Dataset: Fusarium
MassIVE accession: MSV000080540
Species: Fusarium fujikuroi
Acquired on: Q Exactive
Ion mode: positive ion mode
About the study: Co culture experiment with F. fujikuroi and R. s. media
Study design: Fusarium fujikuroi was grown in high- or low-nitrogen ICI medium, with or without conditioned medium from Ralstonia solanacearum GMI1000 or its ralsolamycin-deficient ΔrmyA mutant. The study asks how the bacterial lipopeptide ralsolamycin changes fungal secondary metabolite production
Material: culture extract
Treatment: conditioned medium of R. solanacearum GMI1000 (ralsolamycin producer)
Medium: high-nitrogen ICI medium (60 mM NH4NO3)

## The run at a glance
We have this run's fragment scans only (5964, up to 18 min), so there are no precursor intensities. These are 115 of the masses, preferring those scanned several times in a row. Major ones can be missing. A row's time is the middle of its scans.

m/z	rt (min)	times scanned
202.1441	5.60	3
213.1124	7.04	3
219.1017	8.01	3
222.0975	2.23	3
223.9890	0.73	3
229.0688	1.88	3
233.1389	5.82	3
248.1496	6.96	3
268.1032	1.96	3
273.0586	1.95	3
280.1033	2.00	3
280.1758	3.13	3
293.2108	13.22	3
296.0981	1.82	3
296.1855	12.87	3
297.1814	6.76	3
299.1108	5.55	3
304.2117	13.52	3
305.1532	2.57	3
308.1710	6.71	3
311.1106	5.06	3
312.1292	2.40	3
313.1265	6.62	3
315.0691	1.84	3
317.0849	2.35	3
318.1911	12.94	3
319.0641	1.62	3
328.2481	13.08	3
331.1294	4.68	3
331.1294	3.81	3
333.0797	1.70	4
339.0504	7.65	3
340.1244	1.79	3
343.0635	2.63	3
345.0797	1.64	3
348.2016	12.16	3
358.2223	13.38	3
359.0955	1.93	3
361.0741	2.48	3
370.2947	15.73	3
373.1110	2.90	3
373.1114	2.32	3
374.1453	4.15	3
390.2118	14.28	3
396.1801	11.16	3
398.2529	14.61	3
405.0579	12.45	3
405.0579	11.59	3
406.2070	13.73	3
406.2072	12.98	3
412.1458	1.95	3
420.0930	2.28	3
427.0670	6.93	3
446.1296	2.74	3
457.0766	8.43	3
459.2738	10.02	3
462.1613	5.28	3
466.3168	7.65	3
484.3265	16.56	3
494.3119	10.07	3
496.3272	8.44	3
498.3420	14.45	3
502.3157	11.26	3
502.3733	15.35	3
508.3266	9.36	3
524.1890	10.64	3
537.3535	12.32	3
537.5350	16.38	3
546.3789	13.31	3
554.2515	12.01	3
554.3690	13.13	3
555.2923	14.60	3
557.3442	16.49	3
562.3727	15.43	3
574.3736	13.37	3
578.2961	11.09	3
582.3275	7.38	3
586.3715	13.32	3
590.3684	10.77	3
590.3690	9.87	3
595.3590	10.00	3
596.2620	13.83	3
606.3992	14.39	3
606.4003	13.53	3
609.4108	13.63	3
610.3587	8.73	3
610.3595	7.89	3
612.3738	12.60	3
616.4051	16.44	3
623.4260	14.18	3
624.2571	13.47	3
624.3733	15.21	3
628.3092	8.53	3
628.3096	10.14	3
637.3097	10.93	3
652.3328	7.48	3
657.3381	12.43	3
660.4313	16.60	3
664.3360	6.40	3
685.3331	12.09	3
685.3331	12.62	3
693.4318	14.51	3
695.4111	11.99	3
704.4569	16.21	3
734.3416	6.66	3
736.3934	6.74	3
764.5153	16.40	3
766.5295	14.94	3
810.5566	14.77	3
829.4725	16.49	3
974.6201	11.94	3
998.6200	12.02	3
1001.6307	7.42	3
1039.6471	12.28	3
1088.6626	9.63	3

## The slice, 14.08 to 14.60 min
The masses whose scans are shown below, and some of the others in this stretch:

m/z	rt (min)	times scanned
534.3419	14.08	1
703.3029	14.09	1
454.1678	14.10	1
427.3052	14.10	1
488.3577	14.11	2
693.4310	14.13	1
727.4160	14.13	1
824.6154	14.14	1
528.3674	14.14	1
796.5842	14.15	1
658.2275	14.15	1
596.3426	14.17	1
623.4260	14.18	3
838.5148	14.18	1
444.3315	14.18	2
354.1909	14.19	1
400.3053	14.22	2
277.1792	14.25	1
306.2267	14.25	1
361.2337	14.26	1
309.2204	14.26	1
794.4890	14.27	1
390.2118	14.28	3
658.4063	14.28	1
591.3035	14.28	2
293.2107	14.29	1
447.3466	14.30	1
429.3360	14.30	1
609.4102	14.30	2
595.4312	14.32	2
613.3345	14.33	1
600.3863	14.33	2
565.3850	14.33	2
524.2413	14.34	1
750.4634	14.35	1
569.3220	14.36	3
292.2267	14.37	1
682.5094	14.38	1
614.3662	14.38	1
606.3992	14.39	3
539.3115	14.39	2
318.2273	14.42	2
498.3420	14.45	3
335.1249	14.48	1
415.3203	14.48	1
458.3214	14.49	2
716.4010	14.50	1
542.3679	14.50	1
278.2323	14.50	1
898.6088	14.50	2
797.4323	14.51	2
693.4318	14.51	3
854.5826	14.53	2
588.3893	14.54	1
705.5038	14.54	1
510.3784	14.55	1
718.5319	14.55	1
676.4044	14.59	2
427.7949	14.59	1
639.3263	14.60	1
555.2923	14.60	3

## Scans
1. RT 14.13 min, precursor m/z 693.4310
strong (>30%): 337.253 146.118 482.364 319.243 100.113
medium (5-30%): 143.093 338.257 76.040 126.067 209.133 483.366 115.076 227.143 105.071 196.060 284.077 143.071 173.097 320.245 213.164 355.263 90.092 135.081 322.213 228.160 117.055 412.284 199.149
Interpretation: Fragments with one fitting formula: 143.093 C5H11N4O+, 135.081 C9H11O+, 126.067 C5H8N3O+, 117.055 C5H9O3+, 115.076 C6H11O2+, 105.071 C8H9+, 100.113 C6H14N+, 90.092 C4H12NO+. No confident formula. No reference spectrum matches.

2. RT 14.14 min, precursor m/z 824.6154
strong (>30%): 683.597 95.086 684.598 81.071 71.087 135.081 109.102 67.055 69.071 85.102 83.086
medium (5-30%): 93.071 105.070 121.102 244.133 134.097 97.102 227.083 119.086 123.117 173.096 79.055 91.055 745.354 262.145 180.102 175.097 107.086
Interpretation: Fragments are those of a phosphatidylethanolamine. Mass fits PE 42:4, C47H86NO8P, as [M+H]+.
Fragment ions:
m/z 684.598 C44H78NO4+
m/z 262.145 C15H20NO3+
m/z 244.133 C15H18NO2+
m/z 227.083 C11H16O3P+
m/z 180.102 C10H14NO2+
m/z 175.097 C8H15O4+
m/z 173.096 C12H13O+
m/z 135.081 C9H11O+
m/z 134.097 C9H12N+
m/z 123.117 C9H15+
m/z 121.102 C9H13+
m/z 119.086 C9H11+
m/z 109.102 C8H13+
m/z 107.086 C8H11+
m/z 105.070 C8H9+
m/z 97.102 C7H13+
m/z 95.086 C7H11+
m/z 93.071 C7H9+
m/z 91.055 C7H7+
m/z 85.102 C6H13+
m/z 83.086 C6H11+
m/z 81.071 C6H9+
m/z 79.055 C6H7+
m/z 71.087 C5H11+
m/z 69.071 C5H9+
m/z 67.055 C5H7+

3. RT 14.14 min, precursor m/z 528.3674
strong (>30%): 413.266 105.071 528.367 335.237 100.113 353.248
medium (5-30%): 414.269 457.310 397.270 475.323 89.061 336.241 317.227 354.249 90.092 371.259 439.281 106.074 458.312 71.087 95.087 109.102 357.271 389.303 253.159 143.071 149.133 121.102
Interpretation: Fragments with one fitting formula: 149.133 C11H17+, 121.102 C9H13+, 109.102 C8H13+, 105.071 C8H9+, 100.113 C6H14N+, 90.092 C4H12NO+, 89.061 C4H9O2+. No confident formula. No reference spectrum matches.

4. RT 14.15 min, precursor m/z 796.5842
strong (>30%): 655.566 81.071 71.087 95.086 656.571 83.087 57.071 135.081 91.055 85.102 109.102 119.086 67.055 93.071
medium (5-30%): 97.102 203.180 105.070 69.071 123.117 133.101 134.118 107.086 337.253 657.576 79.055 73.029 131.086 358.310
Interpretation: Level 3: PE 40:4 | C45H82NO8P | [M+H]+. Only the total of carbons and double bonds is known.
Fragment ions:
m/z 655.566 C43H75O4+
m/z 337.253 C24H33O+
m/z 203.180 C15H23+
m/z 135.081 C9H11O+
m/z 134.118 C6H16NO2+
m/z 133.101 C10H13+
m/z 131.086 C10H11+
m/z 123.117 C9H15+
m/z 119.086 C9H11+
m/z 109.102 C8H13+
m/z 107.086 C8H11+
m/z 105.070 C8H9+
m/z 97.102 C7H13+
m/z 95.086 C7H11+
m/z 93.071 C7H9+
m/z 91.055 C7H7+
m/z 85.102 C6H13+
m/z 83.087 C6H11+
m/z 81.071 C6H9+
m/z 79.055 C6H7+
m/z 73.029 C3H5O2+
m/z 71.087 C5H11+
m/z 69.071 C5H9+
m/z 67.055 C5H7+
m/z 57.071 C4H9+

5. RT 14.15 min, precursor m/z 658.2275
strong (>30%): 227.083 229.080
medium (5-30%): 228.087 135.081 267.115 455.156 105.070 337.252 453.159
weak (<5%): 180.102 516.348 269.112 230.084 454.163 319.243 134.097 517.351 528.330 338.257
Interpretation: Fragments with one fitting formula: 135.081 C9H11O+, 105.070 C8H9+. No confident formula. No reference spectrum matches.

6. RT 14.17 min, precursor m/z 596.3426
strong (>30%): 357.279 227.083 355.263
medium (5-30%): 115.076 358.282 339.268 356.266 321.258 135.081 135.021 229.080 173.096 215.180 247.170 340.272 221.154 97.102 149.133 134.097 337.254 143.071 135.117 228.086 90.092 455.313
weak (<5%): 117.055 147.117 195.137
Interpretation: Fragments with one fitting formula: 149.133 C11H17+, 135.117 C10H15+, 135.081 C9H11O+, 134.097 C9H12N+, 115.076 C6H11O2+, 97.102 C7H13+, 90.092 C4H12NO+. No confident formula. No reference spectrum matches.

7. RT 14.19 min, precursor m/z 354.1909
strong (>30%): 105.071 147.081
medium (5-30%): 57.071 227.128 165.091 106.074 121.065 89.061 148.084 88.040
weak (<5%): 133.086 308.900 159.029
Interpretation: Ion formula probably C18H28NO6+. (p = 0.81).
Fragment ions:
m/z 165.091 C10H13O2+
m/z 147.081 C10H11O+
m/z 133.086 C6H13O3+
m/z 121.065 C8H9O+
m/z 105.071 C8H9+
m/z 89.061 C4H9O2+
m/z 88.040 C3H6NO2+
m/z 57.071 C4H9+

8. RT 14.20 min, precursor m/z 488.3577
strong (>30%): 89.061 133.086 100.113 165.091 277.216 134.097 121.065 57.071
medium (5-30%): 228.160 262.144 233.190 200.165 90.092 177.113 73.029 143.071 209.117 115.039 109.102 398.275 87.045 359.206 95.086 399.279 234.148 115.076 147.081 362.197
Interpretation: The ion is C26H50NO7+. (p = 0.99).
Fragment ions:
m/z 359.206 C18H31O7+
m/z 262.144 C15H20NO3+
m/z 233.190 C16H25O+
m/z 228.160 C12H22NO3+
m/z 209.117 C12H17O3+
m/z 200.165 C11H22NO2+
m/z 165.091 C10H13O2+
m/z 147.081 C10H11O+
m/z 121.065 C8H9O+
m/z 115.076 C6H11O2+
m/z 115.039 C5H7O3+
m/z 109.102 C8H13+
m/z 95.086 C7H11+
m/z 87.045 C4H7O2+
m/z 73.029 C3H5O2+
m/z 57.071 C4H9+

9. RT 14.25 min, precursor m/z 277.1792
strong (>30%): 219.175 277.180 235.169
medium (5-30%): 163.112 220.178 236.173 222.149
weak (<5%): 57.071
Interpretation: The ion is C17H25O3+. (p = 0.90).
Fragment ions:
m/z 277.180 precursor
m/z 235.169 C15H23O2+ (loss of C2H2O)
m/z 219.175 C15H23O+ (loss of C2H2O2)
m/z 163.112 C11H15O+

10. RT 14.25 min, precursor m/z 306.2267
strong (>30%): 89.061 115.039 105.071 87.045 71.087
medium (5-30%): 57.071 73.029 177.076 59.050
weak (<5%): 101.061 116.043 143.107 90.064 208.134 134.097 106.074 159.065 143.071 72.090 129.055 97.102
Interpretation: C15H32NO5+; most likely C15H28O5 as [M+NH4]+. No structure assigned. (p = 0.92).
Fragment ions:
m/z 177.076 C7H13O5+
m/z 115.039 C5H7O3+
m/z 105.071 C8H9+
m/z 101.061 C5H9O2+
m/z 89.061 C4H9O2+
m/z 87.045 C4H7O2+
m/z 73.029 C3H5O2+
m/z 71.087 C5H11+
m/z 59.050 C3H7O+
m/z 57.071 C4H9+

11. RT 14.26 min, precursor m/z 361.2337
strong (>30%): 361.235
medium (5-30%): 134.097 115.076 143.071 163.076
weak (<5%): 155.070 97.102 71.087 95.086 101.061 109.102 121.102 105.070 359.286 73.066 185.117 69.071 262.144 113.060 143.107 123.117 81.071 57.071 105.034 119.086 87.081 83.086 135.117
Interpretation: Ion formula probably C20H34NaO4+. This spectrum alone may not be enough to confirm it. (p = 0.51).
Fragment ions:
m/z 361.235 precursor
m/z 185.117 C10H17O3+
m/z 163.076 C10H11O2+
m/z 155.070 C8H11O3+
m/z 143.107 C8H15O2+
m/z 135.117 C10H15+
m/z 123.117 C9H15+
m/z 121.102 C9H13+
m/z 119.086 C9H11+
m/z 115.076 C6H11O2+
m/z 113.060 C6H9O2+
m/z 109.102 C8H13+
m/z 105.070 C8H9+
m/z 105.034 C7H5O+
m/z 101.061 C5H9O2+
m/z 97.102 C7H13+
m/z 95.086 C7H11+
m/z 87.081 C5H11O+
m/z 83.086 C6H11+
m/z 81.071 C6H9+
m/z 73.066 C4H9O+
m/z 71.087 C5H11+
m/z 69.071 C5H9+
m/z 57.071 C4H9+

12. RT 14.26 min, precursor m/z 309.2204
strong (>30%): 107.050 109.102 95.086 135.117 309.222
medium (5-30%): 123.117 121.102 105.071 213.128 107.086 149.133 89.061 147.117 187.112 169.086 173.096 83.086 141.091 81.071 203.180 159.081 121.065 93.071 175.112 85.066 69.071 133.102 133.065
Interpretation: The ion is C22H29O+. (p = 0.93).
Fragment ions:
m/z 309.222 precursor
m/z 213.128 C15H17O+ (loss of C7H12)
m/z 203.180 C15H23+
m/z 187.112 C13H15O+
m/z 175.112 C12H15O+
m/z 173.096 C12H13O+
m/z 159.081 C11H11O+
m/z 149.133 C11H17+
m/z 147.117 C11H15+
m/z 135.117 C10H15+
m/z 133.102 C10H13+
m/z 133.065 C9H9O+
m/z 123.117 C9H15+
m/z 121.102 C9H13+
m/z 121.065 C8H9O+
m/z 109.102 C8H13+
m/z 107.086 C8H11+
m/z 107.050 C7H7O+
m/z 105.071 C8H9+
m/z 95.086 C7H11+
m/z 93.071 C7H9+
m/z 85.066 C5H9O+
m/z 83.086 C6H11+
m/z 81.071 C6H9+
m/z 69.071 C5H9+

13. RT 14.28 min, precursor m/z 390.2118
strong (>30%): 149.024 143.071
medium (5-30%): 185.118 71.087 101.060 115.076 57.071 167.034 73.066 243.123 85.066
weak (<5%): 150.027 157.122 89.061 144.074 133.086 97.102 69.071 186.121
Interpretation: C18H32NO8+; most likely C18H28O8 as [M+NH4]+. No structure assigned. (p = 0.81).
Fragment ions:
m/z 243.123 C12H19O5+
m/z 185.118 C10H17O3+
m/z 167.034 C8H7O4+
m/z 149.024 C8H5O3+
m/z 115.076 C6H11O2+
m/z 101.060 C5H9O2+
m/z 85.066 C5H9O+
m/z 73.066 C4H9O+
m/z 71.087 C5H11+
m/z 57.071 C4H9+

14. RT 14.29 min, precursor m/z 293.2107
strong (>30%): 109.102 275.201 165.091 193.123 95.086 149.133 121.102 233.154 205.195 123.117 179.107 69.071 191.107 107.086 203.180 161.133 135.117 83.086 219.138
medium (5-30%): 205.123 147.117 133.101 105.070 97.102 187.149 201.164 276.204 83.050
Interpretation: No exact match. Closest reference: 6-Oxocativic acid, CC1=CC(=O)C2C(C)(C)CCCC2(C)C1CCC(C)CC(=O)O ([M+H]+ 321.2424), shifted by -28.0313 (-C2H4). So [M+H]+ of C18H28O3. Treat the relationship as a lead only.
Fragment ions:
m/z 275.201 C18H27O2+ (loss of H2O)
m/z 233.154 C15H21O2+ (loss of C3H8O)
m/z 219.138 C14H19O2+ (loss of C4H10O)
m/z 205.123 C13H17O2+ (loss of C5H12O)
m/z 201.164 C15H21+ (loss of C3H8O3)
m/z 193.123 C12H17O2+
m/z 187.149 C14H19+
m/z 179.107 C11H15O2+
m/z 165.091 C10H13O2+
m/z 161.133 C12H17+
m/z 149.133 C11H17+
m/z 147.117 C11H15+
m/z 135.117 C10H15+
m/z 133.101 C10H13+
m/z 123.117 C9H15+
m/z 121.102 C9H13+
m/z 109.102 C8H13+
m/z 107.086 C8H11+
m/z 105.070 C8H9+
m/z 97.102 C7H13+
m/z 95.086 C7H11+
m/z 83.086 C6H11+
m/z 69.071 C5H9+

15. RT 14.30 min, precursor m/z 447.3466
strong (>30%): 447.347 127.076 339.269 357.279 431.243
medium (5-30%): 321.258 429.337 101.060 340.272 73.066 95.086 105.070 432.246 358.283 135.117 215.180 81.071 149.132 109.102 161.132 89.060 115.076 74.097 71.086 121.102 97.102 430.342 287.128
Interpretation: Likely CCC(O)COC(=O)CCC(C)C1CCC2C3CCC4CC(O)CCC4(C)C3CC(O)C12C or a close isomer (C28H48O5, [M+H-H2O]+). (p = 0.76).
Fragment ions:
m/z 447.347 precursor
m/z 429.337 C28H45O3+ (loss of H2O)
m/z 357.279 C24H37O2+ (loss of C4H10O2)
m/z 215.180 C16H23+
m/z 161.132 C12H17+
m/z 149.132 C11H17+
m/z 135.117 C10H15+
m/z 127.076 C7H11O2+
m/z 121.102 C9H13+
m/z 115.076 C6H11O2+
m/z 109.102 C8H13+
m/z 105.070 C8H9+
m/z 101.060 C5H9O2+
m/z 97.102 C7H13+
m/z 95.086 C7H11+
m/z 81.071 C6H9+
m/z 73.066 C4H9O+
m/z 71.086 C5H11+
Ranked candidates for C28H48O5 [M+H-H2O]+:
0.07 CCC(O)COC(=O)CCC(C)C1CCC2C3CCC4CC(O)CCC4(C)C3CC(O)C12C
0.05 CCC(CO)OC(=O)CCC(C)C1CCC2C3CCC4CC(O)CCC4(C)C3CC(O)C12C
0.05 CC(O)C(C)OC(=O)CCC(C)C1CCC2C3CCC4CC(O)CCC4(C)C3CC(O)C12C
0.83 none of these

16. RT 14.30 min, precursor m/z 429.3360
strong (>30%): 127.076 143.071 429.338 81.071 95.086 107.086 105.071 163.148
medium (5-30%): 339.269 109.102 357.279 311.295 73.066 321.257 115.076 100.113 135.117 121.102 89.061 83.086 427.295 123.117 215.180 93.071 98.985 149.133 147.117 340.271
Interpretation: Appears at about the same time as scan 15, and together they fit one molecule, C28H48O5, as [M+H-H2O]+ there and [M+H-2H2O]+ here. That would make the ion C28H45O3+.
Fragment ions:
m/z 429.338 precursor
m/z 357.279 C24H37O2+ (loss of C4H8O)
m/z 339.269 C24H35O+ (loss of C4H10O2)
m/z 311.295 C20H39O2+
m/z 215.180 C16H23+
m/z 163.148 C12H19+
m/z 149.133 C11H17+
m/z 147.117 C11H15+
m/z 135.117 C10H15+
m/z 127.076 C7H11O2+
m/z 123.117 C9H15+
m/z 121.102 C9H13+
m/z 115.076 C6H11O2+
m/z 109.102 C8H13+
m/z 107.086 C8H11+
m/z 105.071 C8H9+
m/z 95.086 C7H11+
m/z 93.071 C7H9+
m/z 83.086 C6H11+
m/z 81.071 C6H9+
m/z 73.066 C4H9O+

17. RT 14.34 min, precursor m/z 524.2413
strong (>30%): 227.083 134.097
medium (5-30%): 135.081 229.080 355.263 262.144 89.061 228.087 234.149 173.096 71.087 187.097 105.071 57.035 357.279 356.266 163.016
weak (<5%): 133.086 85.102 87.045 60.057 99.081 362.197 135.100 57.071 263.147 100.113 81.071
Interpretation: Fragments with one fitting formula: 135.081 C9H11O+, 134.097 C9H12N+, 105.071 C8H9+, 89.061 C4H9O2+. Tentative formulas, best first: C26H39NO8P+ 0.12. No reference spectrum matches.

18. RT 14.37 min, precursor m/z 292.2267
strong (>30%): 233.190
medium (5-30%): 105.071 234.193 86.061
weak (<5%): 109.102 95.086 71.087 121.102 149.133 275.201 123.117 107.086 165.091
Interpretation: The ion is C18H30NO2+. (p = 0.99).
Fragment ions:
m/z 233.190 C16H25O+ (loss of C2H5NO)
m/z 109.102 C8H13+
m/z 105.071 C8H9+
m/z 95.086 C7H11+
m/z 86.061 C4H8NO+

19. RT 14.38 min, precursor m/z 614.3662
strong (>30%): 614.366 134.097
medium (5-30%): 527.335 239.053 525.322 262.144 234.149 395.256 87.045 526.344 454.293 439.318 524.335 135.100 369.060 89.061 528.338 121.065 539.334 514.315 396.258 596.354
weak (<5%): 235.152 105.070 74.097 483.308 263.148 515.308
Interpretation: C33H53NNaO8+; most likely C33H53NO8 as [M+Na]+. No structure assigned. This ion alone may not settle the call. (p = 0.79).
Fragment ions:
m/z 614.366 precursor
m/z 539.334 C31H48NaO6+ (loss of C2H5NO2)
m/z 527.335 C30H48NaO6+ (loss of C3H5NO2)
m/z 524.335 C30H47NNaO5+ (loss of C3H6O3)
m/z 514.315 C28H45NNaO6+
m/z 483.308 C28H44NaO5+
m/z 454.293 C26H41NNaO4+
m/z 439.318 C27H44NaO3+
m/z 395.256 C24H36NaO3+
m/z 262.144 C15H20NO3+
m/z 239.053 C9H12NaO6+
m/z 234.149 C14H20NO2+
m/z 134.097 C9H12N+
m/z 121.065 C8H9O+
m/z 105.070 C8H9+
m/z 87.045 C4H7O2+
m/z 74.097 C4H12N+

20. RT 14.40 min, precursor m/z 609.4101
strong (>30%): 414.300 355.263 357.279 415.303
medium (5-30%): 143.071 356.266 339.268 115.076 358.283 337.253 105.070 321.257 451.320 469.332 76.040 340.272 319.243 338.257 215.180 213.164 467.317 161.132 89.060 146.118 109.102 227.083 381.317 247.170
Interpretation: Comes out with scan 19, and the two masses fit one molecule, C33H53NO8, as [M+Na]+ there and [M+NH4]+ here. The ion is then C33H57N2O8+.
Fragment ions:
m/z 469.332 C30H45O4+
m/z 467.317 C30H43O4+
m/z 451.320 C25H43N2O5+
m/z 414.300 C26H40NO3+
m/z 381.317 C27H41O+
m/z 357.279 C24H37O2+
m/z 355.263 C24H35O2+
m/z 339.268 C24H35O+
m/z 321.257 C24H33+
m/z 319.243 C24H31+
m/z 247.170 C16H23O2+
m/z 215.180 C16H23+
m/z 213.164 C16H21+
m/z 161.132 C12H17+
m/z 146.118 C7H16NO2+
m/z 115.076 C6H11O2+
m/z 109.102 C8H13+
m/z 105.070 C8H9+
m/z 76.040 C2H6NO2+

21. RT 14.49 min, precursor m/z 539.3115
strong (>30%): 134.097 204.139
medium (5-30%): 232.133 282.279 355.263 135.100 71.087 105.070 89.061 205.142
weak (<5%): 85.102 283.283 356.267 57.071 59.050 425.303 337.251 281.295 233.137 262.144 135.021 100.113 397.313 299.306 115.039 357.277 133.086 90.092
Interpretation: Fragments with one fitting formula: 134.097 C9H12N+, 105.070 C8H9+, 89.061 C4H9O2+. No confident formula. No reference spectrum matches.

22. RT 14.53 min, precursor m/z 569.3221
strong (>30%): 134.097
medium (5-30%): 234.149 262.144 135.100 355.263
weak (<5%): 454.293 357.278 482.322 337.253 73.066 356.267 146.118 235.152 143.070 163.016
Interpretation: Ion formula probably C32H45N2O7+. This ion alone may not settle the call. (p = 0.53).
Fragment ions:
m/z 355.263 C24H35O2+
m/z 262.144 C15H20NO3+
m/z 234.149 C14H20NO2+
m/z 134.097 C9H12N+

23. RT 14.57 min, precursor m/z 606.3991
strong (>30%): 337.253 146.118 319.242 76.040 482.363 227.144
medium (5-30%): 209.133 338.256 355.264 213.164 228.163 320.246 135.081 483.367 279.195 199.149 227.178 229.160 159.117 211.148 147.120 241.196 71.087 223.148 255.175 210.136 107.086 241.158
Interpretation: Ion formula probably C34H56NO8+. (p = 0.82).
Fragment ions:
m/z 355.264 C24H35O2+
m/z 337.253 C24H33O+
m/z 319.242 C24H31+
m/z 279.195 C17H27O3+
m/z 255.175 C18H23O+
m/z 241.196 C18H25+
m/z 229.160 C16H21O+
m/z 227.144 C16H19O+
m/z 223.148 C17H19+
m/z 213.164 C16H21+
m/z 211.148 C16H19+
m/z 209.133 C16H17+
m/z 199.149 C15H19+
m/z 159.117 C12H15+
m/z 146.118 C7H16NO2+
m/z 135.081 C9H11O+
m/z 107.086 C8H11+
m/z 76.040 C2H6NO2+
m/z 71.087 C5H11+

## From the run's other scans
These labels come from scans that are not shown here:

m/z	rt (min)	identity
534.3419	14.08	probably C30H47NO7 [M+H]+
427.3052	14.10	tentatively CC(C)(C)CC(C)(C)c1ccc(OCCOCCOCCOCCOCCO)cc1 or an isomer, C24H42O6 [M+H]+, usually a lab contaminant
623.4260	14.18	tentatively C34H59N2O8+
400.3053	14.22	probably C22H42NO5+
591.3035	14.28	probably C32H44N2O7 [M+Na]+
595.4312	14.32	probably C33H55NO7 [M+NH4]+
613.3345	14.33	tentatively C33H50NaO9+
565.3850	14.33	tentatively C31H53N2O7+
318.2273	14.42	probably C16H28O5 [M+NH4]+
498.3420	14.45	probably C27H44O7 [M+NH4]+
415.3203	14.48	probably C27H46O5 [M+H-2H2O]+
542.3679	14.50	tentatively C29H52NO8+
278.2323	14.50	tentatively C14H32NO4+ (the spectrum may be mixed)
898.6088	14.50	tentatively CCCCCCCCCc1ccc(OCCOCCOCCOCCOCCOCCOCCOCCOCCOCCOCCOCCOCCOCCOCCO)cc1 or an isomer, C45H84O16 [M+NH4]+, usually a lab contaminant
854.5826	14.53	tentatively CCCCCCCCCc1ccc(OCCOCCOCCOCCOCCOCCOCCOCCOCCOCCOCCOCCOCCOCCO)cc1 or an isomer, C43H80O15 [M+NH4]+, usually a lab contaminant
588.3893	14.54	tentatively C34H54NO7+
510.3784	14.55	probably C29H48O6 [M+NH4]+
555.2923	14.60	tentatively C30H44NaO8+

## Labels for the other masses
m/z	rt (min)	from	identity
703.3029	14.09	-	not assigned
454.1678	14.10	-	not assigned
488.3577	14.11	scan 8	C26H50NO7+
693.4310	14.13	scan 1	not assigned
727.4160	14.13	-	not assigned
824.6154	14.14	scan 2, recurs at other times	PE 42:4, C47H86NO8P [M+H]+ (perhaps background, or a peak's tail)
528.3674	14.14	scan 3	not assigned
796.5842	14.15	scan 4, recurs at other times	PE 40:4, C45H82NO8P [M+H]+ (perhaps background, or a peak's tail)
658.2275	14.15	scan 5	not assigned
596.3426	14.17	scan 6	not assigned
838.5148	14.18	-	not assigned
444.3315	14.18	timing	probably [M+NH4]+ of the molecule that gives 427.3052 (tentatively CC(C)(C)CC(C)(C)c1ccc(OCCOCCOCCOCCOCCO)cc1 or an isomer), usually a lab contaminant
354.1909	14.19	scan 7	tentatively C18H28NO6+
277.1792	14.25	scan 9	C17H25O3+
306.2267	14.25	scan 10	probably C15H28O5 [M+NH4]+
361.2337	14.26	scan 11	tentatively C20H34NaO4+
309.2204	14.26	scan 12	C22H29O+
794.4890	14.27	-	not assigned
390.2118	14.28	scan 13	probably C18H28O8 [M+NH4]+
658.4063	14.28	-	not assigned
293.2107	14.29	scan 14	probably C18H28O3 [M+H]+
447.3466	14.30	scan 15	likely CCC(O)COC(=O)CCC(C)C1CCC2C3CCC4CC(O)CCC4(C)C3CC(O)C12C or an isomer, C28H48O5 [M+H-H2O]+
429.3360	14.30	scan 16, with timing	probably [M+H-2H2O]+ of the molecule that gives 447.3466 (C28H48O5)
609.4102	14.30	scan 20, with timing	probably [M+NH4]+ of the molecule that gives 614.3662 (C33H53NO8)
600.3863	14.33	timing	probably [M+Na]+ of the molecule that gives 595.4312 (C33H55NO7)
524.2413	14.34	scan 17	not assigned
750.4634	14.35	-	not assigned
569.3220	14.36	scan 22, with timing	probably [M+H]+ of the molecule that gives 591.3035 (C32H44N2O7)
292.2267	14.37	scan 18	C18H30NO2+
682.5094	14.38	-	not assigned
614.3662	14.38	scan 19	probably C33H53NO8 [M+Na]+
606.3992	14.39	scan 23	tentatively C34H56NO8+
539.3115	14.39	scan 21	not assigned
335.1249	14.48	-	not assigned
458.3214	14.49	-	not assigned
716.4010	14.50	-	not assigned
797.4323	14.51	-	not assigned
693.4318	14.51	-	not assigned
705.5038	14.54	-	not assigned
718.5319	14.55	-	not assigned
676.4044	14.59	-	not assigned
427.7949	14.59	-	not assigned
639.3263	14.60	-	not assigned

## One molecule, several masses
- At 14.10 min, 2 masses probably come from one molecule, tentatively CC(C)(C)CC(C)(C)c1ccc(OCCOCCOCCOCCOCCO)cc1 or an isomer (C24H42O6), usually a lab contaminant: 427.3052 [M+H]+ and 444.3315 [M+NH4]+.
- At 14.28 min, 2 masses probably come from one molecule, C32H44N2O7: 591.3035 [M+Na]+ and 569.3220 [M+H]+.
- At 14.30 min, 2 masses probably come from one molecule, likely CCC(O)COC(=O)CCC(C)C1CCC2C3CCC4CC(O)CCC4(C)C3CC(O)C12C or an isomer (C28H48O5): 447.3466 [M+H-H2O]+ and 429.3360 [M+H-2H2O]+.
- At 14.32 min, 2 masses probably come from one molecule, C33H55NO7: 595.4312 [M+NH4]+ and 600.3863 [M+Na]+.
- At 14.38 min, 2 masses probably come from one molecule, C33H53NO8: 614.3662 [M+Na]+ and 609.4102 [M+NH4]+.